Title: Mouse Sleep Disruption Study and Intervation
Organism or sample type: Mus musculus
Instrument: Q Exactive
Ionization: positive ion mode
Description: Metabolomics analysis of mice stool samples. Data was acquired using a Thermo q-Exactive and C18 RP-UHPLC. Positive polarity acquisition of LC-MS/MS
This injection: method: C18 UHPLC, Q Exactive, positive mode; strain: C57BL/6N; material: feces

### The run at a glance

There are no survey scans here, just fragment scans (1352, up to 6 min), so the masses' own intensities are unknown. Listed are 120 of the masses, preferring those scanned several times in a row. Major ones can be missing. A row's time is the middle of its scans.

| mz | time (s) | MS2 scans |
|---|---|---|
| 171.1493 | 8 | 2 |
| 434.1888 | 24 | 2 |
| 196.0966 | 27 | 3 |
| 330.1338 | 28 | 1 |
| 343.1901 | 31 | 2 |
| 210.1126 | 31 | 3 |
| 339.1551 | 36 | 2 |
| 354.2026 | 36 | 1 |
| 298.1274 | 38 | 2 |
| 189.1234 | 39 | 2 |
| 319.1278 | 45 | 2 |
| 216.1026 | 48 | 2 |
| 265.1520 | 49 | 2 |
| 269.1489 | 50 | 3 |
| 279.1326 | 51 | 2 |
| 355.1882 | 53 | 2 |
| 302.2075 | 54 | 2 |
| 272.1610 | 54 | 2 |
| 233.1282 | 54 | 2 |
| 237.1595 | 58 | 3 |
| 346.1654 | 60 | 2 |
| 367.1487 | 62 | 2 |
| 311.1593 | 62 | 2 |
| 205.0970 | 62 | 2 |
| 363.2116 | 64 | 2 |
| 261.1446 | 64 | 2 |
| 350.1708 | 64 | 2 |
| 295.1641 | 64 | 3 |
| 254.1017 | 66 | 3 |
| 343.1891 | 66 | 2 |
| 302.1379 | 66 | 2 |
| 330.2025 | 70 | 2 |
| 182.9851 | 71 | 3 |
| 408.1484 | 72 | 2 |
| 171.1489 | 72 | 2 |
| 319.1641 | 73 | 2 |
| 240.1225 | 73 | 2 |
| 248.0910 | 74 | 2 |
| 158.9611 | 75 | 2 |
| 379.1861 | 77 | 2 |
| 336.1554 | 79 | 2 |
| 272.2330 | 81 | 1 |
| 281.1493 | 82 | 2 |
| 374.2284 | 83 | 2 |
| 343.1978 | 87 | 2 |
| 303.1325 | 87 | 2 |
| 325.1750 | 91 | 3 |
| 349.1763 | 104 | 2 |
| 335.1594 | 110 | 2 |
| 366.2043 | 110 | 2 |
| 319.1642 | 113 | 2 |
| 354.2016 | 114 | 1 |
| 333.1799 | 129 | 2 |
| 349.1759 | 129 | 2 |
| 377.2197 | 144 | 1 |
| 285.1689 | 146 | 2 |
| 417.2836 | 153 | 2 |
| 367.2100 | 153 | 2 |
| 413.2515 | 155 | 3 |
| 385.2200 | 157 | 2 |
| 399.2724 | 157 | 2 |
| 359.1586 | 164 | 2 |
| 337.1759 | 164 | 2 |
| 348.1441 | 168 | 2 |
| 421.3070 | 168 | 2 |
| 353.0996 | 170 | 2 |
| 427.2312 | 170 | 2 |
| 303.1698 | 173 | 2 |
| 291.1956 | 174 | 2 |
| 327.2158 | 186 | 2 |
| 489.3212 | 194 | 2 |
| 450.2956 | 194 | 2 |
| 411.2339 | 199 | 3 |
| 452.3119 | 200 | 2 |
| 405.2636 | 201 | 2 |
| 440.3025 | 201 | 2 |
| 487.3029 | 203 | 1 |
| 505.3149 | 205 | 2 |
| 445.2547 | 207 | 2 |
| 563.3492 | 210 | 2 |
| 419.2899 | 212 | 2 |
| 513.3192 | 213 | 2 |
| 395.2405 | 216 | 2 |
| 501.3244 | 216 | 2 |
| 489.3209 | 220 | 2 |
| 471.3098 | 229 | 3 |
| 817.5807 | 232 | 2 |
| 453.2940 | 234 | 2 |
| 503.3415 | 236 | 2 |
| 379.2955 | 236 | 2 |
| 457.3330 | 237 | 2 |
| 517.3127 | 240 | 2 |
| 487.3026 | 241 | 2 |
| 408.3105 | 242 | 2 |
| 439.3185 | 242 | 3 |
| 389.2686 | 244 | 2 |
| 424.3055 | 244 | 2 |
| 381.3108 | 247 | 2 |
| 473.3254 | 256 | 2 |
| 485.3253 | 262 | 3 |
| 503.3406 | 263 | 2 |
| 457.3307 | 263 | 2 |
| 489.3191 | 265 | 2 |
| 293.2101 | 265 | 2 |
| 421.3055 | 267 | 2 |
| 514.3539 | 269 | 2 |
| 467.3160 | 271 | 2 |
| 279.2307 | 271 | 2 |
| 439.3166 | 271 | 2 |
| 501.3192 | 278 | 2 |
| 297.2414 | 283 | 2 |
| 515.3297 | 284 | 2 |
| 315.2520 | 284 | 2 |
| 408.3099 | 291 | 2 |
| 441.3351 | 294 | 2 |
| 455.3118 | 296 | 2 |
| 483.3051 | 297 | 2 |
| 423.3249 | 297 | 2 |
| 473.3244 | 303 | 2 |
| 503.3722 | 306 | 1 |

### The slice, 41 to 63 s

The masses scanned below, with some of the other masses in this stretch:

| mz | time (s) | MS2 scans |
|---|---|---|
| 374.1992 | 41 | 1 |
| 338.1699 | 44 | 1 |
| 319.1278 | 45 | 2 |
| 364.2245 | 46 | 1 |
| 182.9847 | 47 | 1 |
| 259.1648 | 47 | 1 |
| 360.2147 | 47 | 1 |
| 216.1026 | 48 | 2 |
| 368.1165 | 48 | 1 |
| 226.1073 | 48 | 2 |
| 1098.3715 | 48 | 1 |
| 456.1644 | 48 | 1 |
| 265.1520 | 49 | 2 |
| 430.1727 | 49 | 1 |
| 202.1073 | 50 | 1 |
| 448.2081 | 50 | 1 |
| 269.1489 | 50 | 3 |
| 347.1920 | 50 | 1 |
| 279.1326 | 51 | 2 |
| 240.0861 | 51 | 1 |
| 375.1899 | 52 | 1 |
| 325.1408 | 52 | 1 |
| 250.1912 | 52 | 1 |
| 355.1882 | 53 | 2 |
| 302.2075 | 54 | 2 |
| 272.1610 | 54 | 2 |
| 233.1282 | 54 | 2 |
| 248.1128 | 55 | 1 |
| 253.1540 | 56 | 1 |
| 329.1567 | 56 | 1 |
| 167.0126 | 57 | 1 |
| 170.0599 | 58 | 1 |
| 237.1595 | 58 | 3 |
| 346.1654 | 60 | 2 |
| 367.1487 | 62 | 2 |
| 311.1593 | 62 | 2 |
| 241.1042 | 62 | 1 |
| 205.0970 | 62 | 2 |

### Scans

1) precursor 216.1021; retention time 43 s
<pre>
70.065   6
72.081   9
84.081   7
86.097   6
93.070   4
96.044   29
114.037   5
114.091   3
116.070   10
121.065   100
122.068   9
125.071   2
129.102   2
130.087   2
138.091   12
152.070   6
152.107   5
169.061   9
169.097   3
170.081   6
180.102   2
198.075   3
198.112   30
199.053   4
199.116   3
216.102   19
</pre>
Ion formula probably C13H14NO2+.
Peak assignments: 216.102: C13H14NO2+ (precursor); 152.070: C8H10NO2+ (loss of C5H4); 121.065: C8H9O+ (loss of C5H5NO); 116.070: C5H10NO2+ (loss of C8H4); 96.044: C5H6NO+ (loss of C8H8O); 84.081: C5H10N+ (loss of C8H4O2); 70.065: C4H8N+ (loss of C9H6O2)

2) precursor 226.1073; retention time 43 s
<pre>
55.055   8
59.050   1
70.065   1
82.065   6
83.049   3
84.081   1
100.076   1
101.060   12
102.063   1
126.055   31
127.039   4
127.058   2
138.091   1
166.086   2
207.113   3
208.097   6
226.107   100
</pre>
Likely formula C11H15NO4 ([M+H]+, ion C11H16NO4+).
Peak assignments: 226.107: C11H16NO4+ (precursor); 208.097: C11H14NO3+ (loss of H2O); 166.086: C9H12NO2+ (loss of C2H4O2); 127.039: C6H7O3+ (loss of C5H9NO); 126.055: C6H8NO2+ (loss of C5H8O2); 101.060: C5H9O2+ (loss of C6H7NO2); 100.076: C5H10NO+ (loss of C6H6O3); 83.049: C5H7O+ (loss of C6H9NO3); 82.065: C5H8N+ (loss of C6H8O4); 55.055: C4H7+ (loss of C7H9NO4)
Ranked candidates for C11H15NO4 [M+H]+: 5-(3-hydroxy-2-methyl-4-oxo-1-pyridinyl)pentanoic acid, Cc1c(O)c(=O)ccn1CCCCC(=O)O, p=0.17; Cc1cc(O)cc(=O)n1CCCCC(=O)O (in silico), p=0.06; something else, p=0.77

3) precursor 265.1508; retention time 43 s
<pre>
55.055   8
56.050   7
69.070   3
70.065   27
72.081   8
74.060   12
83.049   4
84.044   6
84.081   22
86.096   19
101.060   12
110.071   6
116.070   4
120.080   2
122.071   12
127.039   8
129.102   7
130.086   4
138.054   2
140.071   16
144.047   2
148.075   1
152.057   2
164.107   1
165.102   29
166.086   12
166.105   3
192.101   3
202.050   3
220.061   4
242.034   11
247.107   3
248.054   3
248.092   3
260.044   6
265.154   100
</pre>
By mass alone: 116.070 C5H10NO2+, 86.096 C5H12N+, 84.081 C5H10N+, 84.044 C4H6NO+, 74.060 C3H8NO+, 72.081 C4H10N+, 70.065 C4H8N+, 69.070 C5H9+, 56.050 C3H6N+, 55.055 C4H7+.

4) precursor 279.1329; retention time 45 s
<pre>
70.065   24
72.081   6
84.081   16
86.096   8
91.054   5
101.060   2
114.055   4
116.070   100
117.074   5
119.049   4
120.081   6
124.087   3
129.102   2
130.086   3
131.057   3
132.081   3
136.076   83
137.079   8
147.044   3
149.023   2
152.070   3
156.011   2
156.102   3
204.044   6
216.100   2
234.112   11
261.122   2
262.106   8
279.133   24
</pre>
[M+H]+, C14H18N2O4, NC(Cc1ccc(O)cc1)C(=O)N1CCCC1C(=O)O, tyrosyl-proline [level 2].
Peak assignments: 279.133: C14H19N2O4+ (precursor); 262.106: C14H16NO4+ (loss of NH3); 234.112: C13H16NO3+ (loss of CH3NO); 216.100: C13H14NO2+ (loss of CH5NO2); 147.044: C9H7O2+ (loss of C5H12N2O2); 136.076: C8H10NO+ tyrosine immonium; 132.081: C9H10N+ (loss of C5H9NO4); 119.049: C8H7O+ (loss of C6H12N2O3); 116.070: C5H10NO2+ (piece *N1CCCC1C(=O)O); 114.055: C5H8NO2+ (piece *N1CCCC1C(=O)O); 91.054: C7H7+ benzyl/tropylium; 86.096: C5H12N+ (loss of C9H7NO4); 84.081: C5H10N+ (loss of C9H9NO4); 72.081: C4H10N+; 70.065: C4H8N+ pyrrolinium (proline/pyrrolidine immonium)

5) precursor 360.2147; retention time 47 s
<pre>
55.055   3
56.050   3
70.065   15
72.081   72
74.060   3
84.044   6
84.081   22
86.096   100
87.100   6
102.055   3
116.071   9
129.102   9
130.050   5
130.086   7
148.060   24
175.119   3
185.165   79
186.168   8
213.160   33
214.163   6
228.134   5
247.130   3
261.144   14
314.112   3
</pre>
[M+H]+ of C16H29N3O6; a weak lead is Leu-Val-Glu, CC(C)CC(N)C(=O)NC(C(=O)NC(CCC(=O)O)C(=O)O)C(C)C or something close to it. Likely class: Polypeptides.
Peak assignments: 261.144: C11H21N2O5+ (loss of C5H9NO); 228.134: C10H18N3O3+ (loss of C6H12O3); 213.160: C11H21N2O2+ (loss of C5H9NO4); 185.165: C10H21N2O+ (loss of C6H9NO5); 148.060: C5H10NO4+; 130.050: C5H8NO3+; 129.102: C6H13N2O+; 116.071: C5H10NO2+; 86.096: C5H12N+; 84.081: C5H10N+; 84.044: C4H6NO+; 72.081: C4H10N+; 70.065: C4H8N+
Ranked candidates for C16H29N3O6 [M+H]+: Leu-Val-Glu, CC(C)CC(N)C(=O)NC(C(=O)NC(CCC(=O)O)C(=O)O)C(C)C, p=0.08; Val-Leu-Glu, CC(C)CC(NC(=O)C(N)C(C)C)C(=O)NC(CCC(=O)O)C(=O)O, p=0.06; something else, p=0.86

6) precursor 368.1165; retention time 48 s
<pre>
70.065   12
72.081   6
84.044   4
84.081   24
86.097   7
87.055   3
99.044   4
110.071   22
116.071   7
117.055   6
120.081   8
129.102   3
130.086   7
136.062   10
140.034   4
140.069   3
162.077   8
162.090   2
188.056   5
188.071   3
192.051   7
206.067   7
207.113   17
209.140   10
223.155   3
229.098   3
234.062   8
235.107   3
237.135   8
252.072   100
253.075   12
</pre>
Likely formula C14H17N5O7 ([M+H]+, ion C14H18N5O7+). Likely class: Purine nucleosides.
Peak assignments: 252.072: C9H10N5O4+ (loss of C5H8O3); 237.135: C11H17N4O2+ (loss of C3HNO5); 207.113: C11H15N2O2+ (loss of C3H3N3O5); 206.067: C8H8N5O2+ (loss of C6H10O5); 188.056: C8H6N5O+ (loss of C6H12O6); 162.077: C7H8N5+; 140.034: C6H6NO3+; 136.062: C5H6N5+; 117.055: C5H9O3+; 116.071: C5H10NO2+; 110.071: C5H8N3+; 86.097: C5H12N+; 84.081: C5H10N+; 72.081: C4H10N+; 70.065: C4H8N+
Ranked candidates for C14H17N5O7 [M+H]+: O=C(O)CC(Nc1ncnc2c1ncn2C1CC(O)C(CO)O1)C(=O)O (in silico), p=0.22; something else, p=0.78

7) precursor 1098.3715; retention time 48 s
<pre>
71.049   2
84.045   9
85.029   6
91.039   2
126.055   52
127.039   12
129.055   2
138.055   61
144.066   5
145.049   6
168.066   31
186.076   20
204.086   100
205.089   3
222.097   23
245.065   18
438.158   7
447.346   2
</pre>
By mass alone: 85.029 C4H5O2+, 84.045 C4H6NO+.

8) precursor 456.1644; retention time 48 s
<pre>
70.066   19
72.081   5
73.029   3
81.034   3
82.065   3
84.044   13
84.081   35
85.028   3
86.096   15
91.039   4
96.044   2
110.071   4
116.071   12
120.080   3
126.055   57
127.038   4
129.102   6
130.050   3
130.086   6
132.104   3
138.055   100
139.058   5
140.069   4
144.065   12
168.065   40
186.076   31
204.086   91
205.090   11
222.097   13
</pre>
Ranked ion formulas (unconfirmed): C24H26NO8+, score 0.65. If C24H26NO8+: assigned product ions: 222.097 C8H16NO6+, 204.086 C8H14NO5+, 186.076 C8H12NO4+, 168.065 C8H10NO3+.

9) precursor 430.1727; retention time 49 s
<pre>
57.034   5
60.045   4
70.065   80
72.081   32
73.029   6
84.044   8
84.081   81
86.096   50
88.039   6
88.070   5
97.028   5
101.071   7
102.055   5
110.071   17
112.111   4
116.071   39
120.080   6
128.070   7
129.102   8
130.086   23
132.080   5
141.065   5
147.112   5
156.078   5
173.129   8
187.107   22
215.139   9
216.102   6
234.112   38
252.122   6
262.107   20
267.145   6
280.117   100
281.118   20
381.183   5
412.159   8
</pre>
Likely formula C19H27NO10 ([M+H]+, ion C19H28NO10+).
Peak assignments: 412.159: C19H26NO9+ (loss of H2O); 280.117: C14H18NO5+ (loss of C5H10O5); 262.107: C14H16NO4+ (loss of C5H12O6); 252.122: C13H18NO4+ (loss of C6H10O6); 234.112: C13H16NO3+ (loss of C6H12O7); 216.102: C13H14NO2+; 132.080: C9H10N+; 128.070: C6H10NO2+; 116.071: C5H10NO2+; 112.111: C7H14N+; 102.055: C4H8NO2+; 97.028: C5H5O2+; 88.039: C3H6NO2+; 86.096: C5H12N+; 84.081: C5H10N+; 84.044: C4H6NO+; 73.029: C3H5O2+; 72.081: C4H10N+; 70.065: C4H8N+; 60.045: C2H6NO+; 57.034: C3H5O+

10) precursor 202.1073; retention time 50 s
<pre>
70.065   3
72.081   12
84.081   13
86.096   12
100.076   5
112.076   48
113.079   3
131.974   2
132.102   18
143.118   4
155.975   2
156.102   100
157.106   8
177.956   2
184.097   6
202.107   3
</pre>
Likely formula C9H15NO4 ([M+H]+, ion C9H16NO4+). Likely class: Carboxylic acids and derivatives.
Peak assignments: 202.107: C9H16NO4+ (precursor); 184.097: C9H14NO3+ (loss of H2O); 156.102: C8H14NO2+ (loss of CH2O2); 132.102: C6H14NO2+ (loss of C3H2O2); 112.076: C6H10NO+ (loss of C3H6O3); 100.076: C5H10NO+ (loss of C4H6O3); 86.096: C5H12N+ (loss of C4H4O4); 84.081: C5H10N+ (loss of C4H6O4); 72.081: C4H10N+ (loss of C5H6O4)

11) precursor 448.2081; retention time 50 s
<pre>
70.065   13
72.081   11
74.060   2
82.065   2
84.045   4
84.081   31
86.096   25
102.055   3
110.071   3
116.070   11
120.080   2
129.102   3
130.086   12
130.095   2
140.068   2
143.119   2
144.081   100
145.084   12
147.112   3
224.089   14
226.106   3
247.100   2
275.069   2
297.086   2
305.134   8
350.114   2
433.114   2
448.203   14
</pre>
By mass alone: 144.081 C10H10N+, 116.070 C5H10NO2+, 86.096 C5H12N+, 84.081 C5H10N+, 72.081 C4H10N+, 70.065 C4H8N+. Ranked ion formulas (unconfirmed): C22H30N3O7+, score 0.11.

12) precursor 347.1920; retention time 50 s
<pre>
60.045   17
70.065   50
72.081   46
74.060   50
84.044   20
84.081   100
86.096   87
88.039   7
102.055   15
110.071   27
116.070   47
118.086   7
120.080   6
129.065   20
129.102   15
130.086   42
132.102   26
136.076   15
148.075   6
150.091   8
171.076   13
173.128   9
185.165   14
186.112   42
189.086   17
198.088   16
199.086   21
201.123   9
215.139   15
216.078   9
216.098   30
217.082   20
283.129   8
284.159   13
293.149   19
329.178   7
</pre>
Likely formula C14H26N4O6 ([M+H]+, ion C14H27N4O6+).
Peak assignments: 284.159: C13H22N3O4+ (loss of CH5NO2); 283.129: C13H19N2O5+; 217.082: C8H13N2O5+ (loss of C6H14N2O); 216.098: C8H14N3O4+ (loss of C6H13NO2); 215.139: C10H19N2O3+ (loss of C4H8N2O3); 201.123: C9H17N2O3+ (loss of C5H10N2O3); 199.086: C12H11N2O+; 198.088: C8H12N3O3+ (loss of C6H15NO3); 189.086: C7H13N2O4+ (loss of C7H14N2O2); 186.112: C9H16NO3+ (loss of C5H11N3O3); 185.165: C10H21N2O+ (loss of C4H6N2O5); 173.128: C8H17N2O2+ (loss of C6H10N2O4); 171.076: C7H11N2O3+ (loss of C7H16N2O3); 150.091: C9H12NO+ (loss of C5H15N3O5); 148.075: C9H10NO+; 136.076: C8H10NO+; 132.102: C6H14NO2+; 129.102: C6H13N2O+; 129.065: C5H9N2O2+; 118.086: C5H12NO2+; 116.070: C5H10NO2+; 110.071: C5H8N3+; 102.055: C4H8NO2+; 88.039: C3H6NO2+; 86.096: C5H12N+; 84.081: C5H10N+; 84.044: C4H6NO+; 74.060: C3H8NO+; 72.081: C4H10N+; 70.065: C4H8N+; 60.045: C2H6NO+

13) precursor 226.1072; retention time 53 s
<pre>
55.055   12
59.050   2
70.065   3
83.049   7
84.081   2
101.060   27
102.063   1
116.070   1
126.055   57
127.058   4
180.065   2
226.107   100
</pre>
Likely formula C11H15NO4 ([M+H]+, ion C11H16NO4+).
Peak assignments: 226.107: C11H16NO4+ (precursor); 126.055: C6H8NO2+ (loss of C5H8O2); 101.060: C5H9O2+ (loss of C6H7NO2); 84.081: C5H10N+ (loss of C6H6O4); 83.049: C5H7O+ (loss of C6H9NO3); 70.065: C4H8N+ (loss of C7H8O4); 55.055: C4H7+ (loss of C7H9NO4)
Ranked candidates for C11H15NO4 [M+H]+: 5-(3-hydroxy-2-methyl-4-oxo-1-pyridinyl)pentanoic acid, Cc1c(O)c(=O)ccn1CCCCC(=O)O, p=0.17; Cc1cc(O)cc(=O)n1CCCCC(=O)O (in silico), p=0.06; something else, p=0.77

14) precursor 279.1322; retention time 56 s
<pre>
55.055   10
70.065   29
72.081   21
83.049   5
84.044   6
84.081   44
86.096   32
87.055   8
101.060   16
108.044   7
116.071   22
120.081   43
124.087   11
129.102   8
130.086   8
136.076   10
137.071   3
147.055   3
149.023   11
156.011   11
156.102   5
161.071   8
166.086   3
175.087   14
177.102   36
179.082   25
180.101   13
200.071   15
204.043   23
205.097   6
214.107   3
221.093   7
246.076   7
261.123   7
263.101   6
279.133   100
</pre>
Ion formula probably C14H19N2O4+.
Peak assignments: 279.133: C14H19N2O4+ (precursor); 263.101: C13H15N2O4+ (loss of CH4); 261.123: C14H17N2O3+ (loss of H2O); 221.093: C11H13N2O3+ (loss of C3H6O); 214.107: C10H16NO4+ (loss of C4H3N); 205.097: C11H13N2O2+ (loss of C3H6O2); 200.071: C12H10NO2+; 180.101: C10H14NO2+ (loss of C4H5NO2); 179.082: C9H11N2O2+ (loss of C5H8O2); 177.102: C10H13N2O+ (loss of C4H6O3); 175.087: C10H11N2O+ (loss of C4H8O3); 166.086: C9H12NO2+ (loss of C5H7NO2); 161.071: C9H9N2O+ (loss of C5H10O3); 156.102: C8H14NO2+ (loss of C6H5NO2); 149.023: C8H5O3+ (loss of C6H14N2O); 147.055: C8H7N2O+ (loss of C6H12O3); 137.071: C7H9N2O+ (loss of C7H10O3); 136.076: C8H10NO+ (loss of C6H9NO3); 129.102: C6H13N2O+ (loss of C8H6O3); 116.071: C5H10NO2+ (loss of C9H9NO2); 108.044: C6H6NO+ (loss of C8H13NO3); 101.060: C5H9O2+ (loss of C9H10N2O2); 87.055: C3H7N2O+ (loss of C11H12O3); 86.096: C5H12N+ (loss of C9H7NO4); 84.081: C5H10N+ (loss of C9H9NO4); 84.044: C4H6NO+ (loss of C10H13NO3); 83.049: C5H7O+ (loss of C9H12N2O3); 72.081: C4H10N+; 70.065: C4H8N+; 55.055: C4H7+

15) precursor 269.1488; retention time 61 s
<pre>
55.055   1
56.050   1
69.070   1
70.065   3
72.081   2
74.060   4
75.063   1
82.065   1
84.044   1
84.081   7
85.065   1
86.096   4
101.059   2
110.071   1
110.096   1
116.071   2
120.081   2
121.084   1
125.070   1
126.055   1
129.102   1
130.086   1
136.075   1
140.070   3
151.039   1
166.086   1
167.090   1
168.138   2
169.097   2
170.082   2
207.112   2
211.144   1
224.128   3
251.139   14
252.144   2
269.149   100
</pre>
Ion formula C13H21N2O4+; adduct and structure open.
Peak assignments: 269.149: C13H21N2O4+ (precursor); 251.139: C13H19N2O3+ (loss of H2O); 224.128: C12H18NO3+ (loss of CH3NO); 211.144: C11H19N2O2+ (loss of C2H2O2); 207.112: C11H15N2O2+ (loss of C2H6O2); 170.082: C8H12NO3+ (loss of C5H9NO); 169.097: C8H13N2O2+ (loss of C5H8O2); 168.138: C10H18NO+ (loss of C3H3NO3); 166.086: C9H12NO2+ (loss of C4H9NO2); 151.039: C8H7O3+ (loss of C5H14N2O); 140.070: C7H10NO2+ (loss of C6H11NO2); 136.075: C8H10NO+ (loss of C5H11NO3); 129.102: C6H13N2O+ (loss of C7H8O3); 126.055: C6H8NO2+ (loss of C7H13NO2); 125.070: C6H9N2O+ (loss of C7H12O3); 116.071: C5H10NO2+ (loss of C8H11NO2); 110.096: C7H12N+ (loss of C6H9NO4); 101.059: C5H9O2+ (loss of C8H12N2O2); 86.096: C5H12N+ (loss of C8H9NO4); 85.065: C5H9O+ (loss of C8H12N2O3); 84.081: C5H10N+ (loss of C8H11NO4); 84.044: C4H6NO+ (loss of C9H15NO3); 82.065: C5H8N+ (loss of C8H13NO4); 74.060: C3H8NO+ (loss of C10H13NO3); 72.081: C4H10N+ (loss of C9H11NO4); 70.065: C4H8N+ (loss of C9H13NO4); 69.070: C5H9+; 56.050: C3H6N+; 55.055: C4H7+

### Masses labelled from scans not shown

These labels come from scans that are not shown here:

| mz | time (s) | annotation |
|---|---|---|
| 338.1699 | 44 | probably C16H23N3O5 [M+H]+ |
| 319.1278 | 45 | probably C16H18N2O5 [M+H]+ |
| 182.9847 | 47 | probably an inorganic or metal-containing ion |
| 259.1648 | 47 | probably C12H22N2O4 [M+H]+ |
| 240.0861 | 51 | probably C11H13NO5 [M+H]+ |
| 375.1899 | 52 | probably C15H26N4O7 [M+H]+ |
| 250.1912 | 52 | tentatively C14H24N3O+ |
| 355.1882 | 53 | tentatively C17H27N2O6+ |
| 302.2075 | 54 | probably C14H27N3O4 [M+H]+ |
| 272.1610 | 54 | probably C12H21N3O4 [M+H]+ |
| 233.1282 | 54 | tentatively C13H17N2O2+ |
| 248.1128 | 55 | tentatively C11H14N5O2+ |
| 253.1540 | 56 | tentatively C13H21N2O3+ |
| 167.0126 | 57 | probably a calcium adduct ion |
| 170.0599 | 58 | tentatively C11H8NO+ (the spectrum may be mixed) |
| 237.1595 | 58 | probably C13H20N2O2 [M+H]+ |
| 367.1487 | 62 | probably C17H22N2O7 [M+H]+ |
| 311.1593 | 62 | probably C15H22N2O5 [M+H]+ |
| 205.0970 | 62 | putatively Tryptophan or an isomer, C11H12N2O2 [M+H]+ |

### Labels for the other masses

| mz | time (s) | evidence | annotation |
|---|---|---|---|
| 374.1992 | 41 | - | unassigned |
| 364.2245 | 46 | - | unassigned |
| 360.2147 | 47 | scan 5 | tentatively Leu-Val-Glu or an isomer, C16H29N3O6 [M+H]+ |
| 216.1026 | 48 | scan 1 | tentatively C13H14NO2+ |
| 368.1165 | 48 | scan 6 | probably C14H17N5O7 [M+H]+ |
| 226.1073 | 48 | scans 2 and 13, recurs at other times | probably C11H15NO4 [M+H]+ (perhaps background, or a peak's tail) |
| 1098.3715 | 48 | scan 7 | unassigned |
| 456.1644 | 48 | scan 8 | unassigned |
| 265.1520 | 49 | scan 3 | unassigned |
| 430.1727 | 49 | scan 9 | probably C19H27NO10 [M+H]+ |
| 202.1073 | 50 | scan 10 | probably C9H15NO4 [M+H]+ |
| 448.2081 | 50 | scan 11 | unassigned |
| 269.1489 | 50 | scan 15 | C13H21N2O4+ |
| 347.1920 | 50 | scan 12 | probably C14H26N4O6 [M+H]+ |
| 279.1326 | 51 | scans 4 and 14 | putatively tyrosyl-proline, C14H18N2O4 [M+H]+ |
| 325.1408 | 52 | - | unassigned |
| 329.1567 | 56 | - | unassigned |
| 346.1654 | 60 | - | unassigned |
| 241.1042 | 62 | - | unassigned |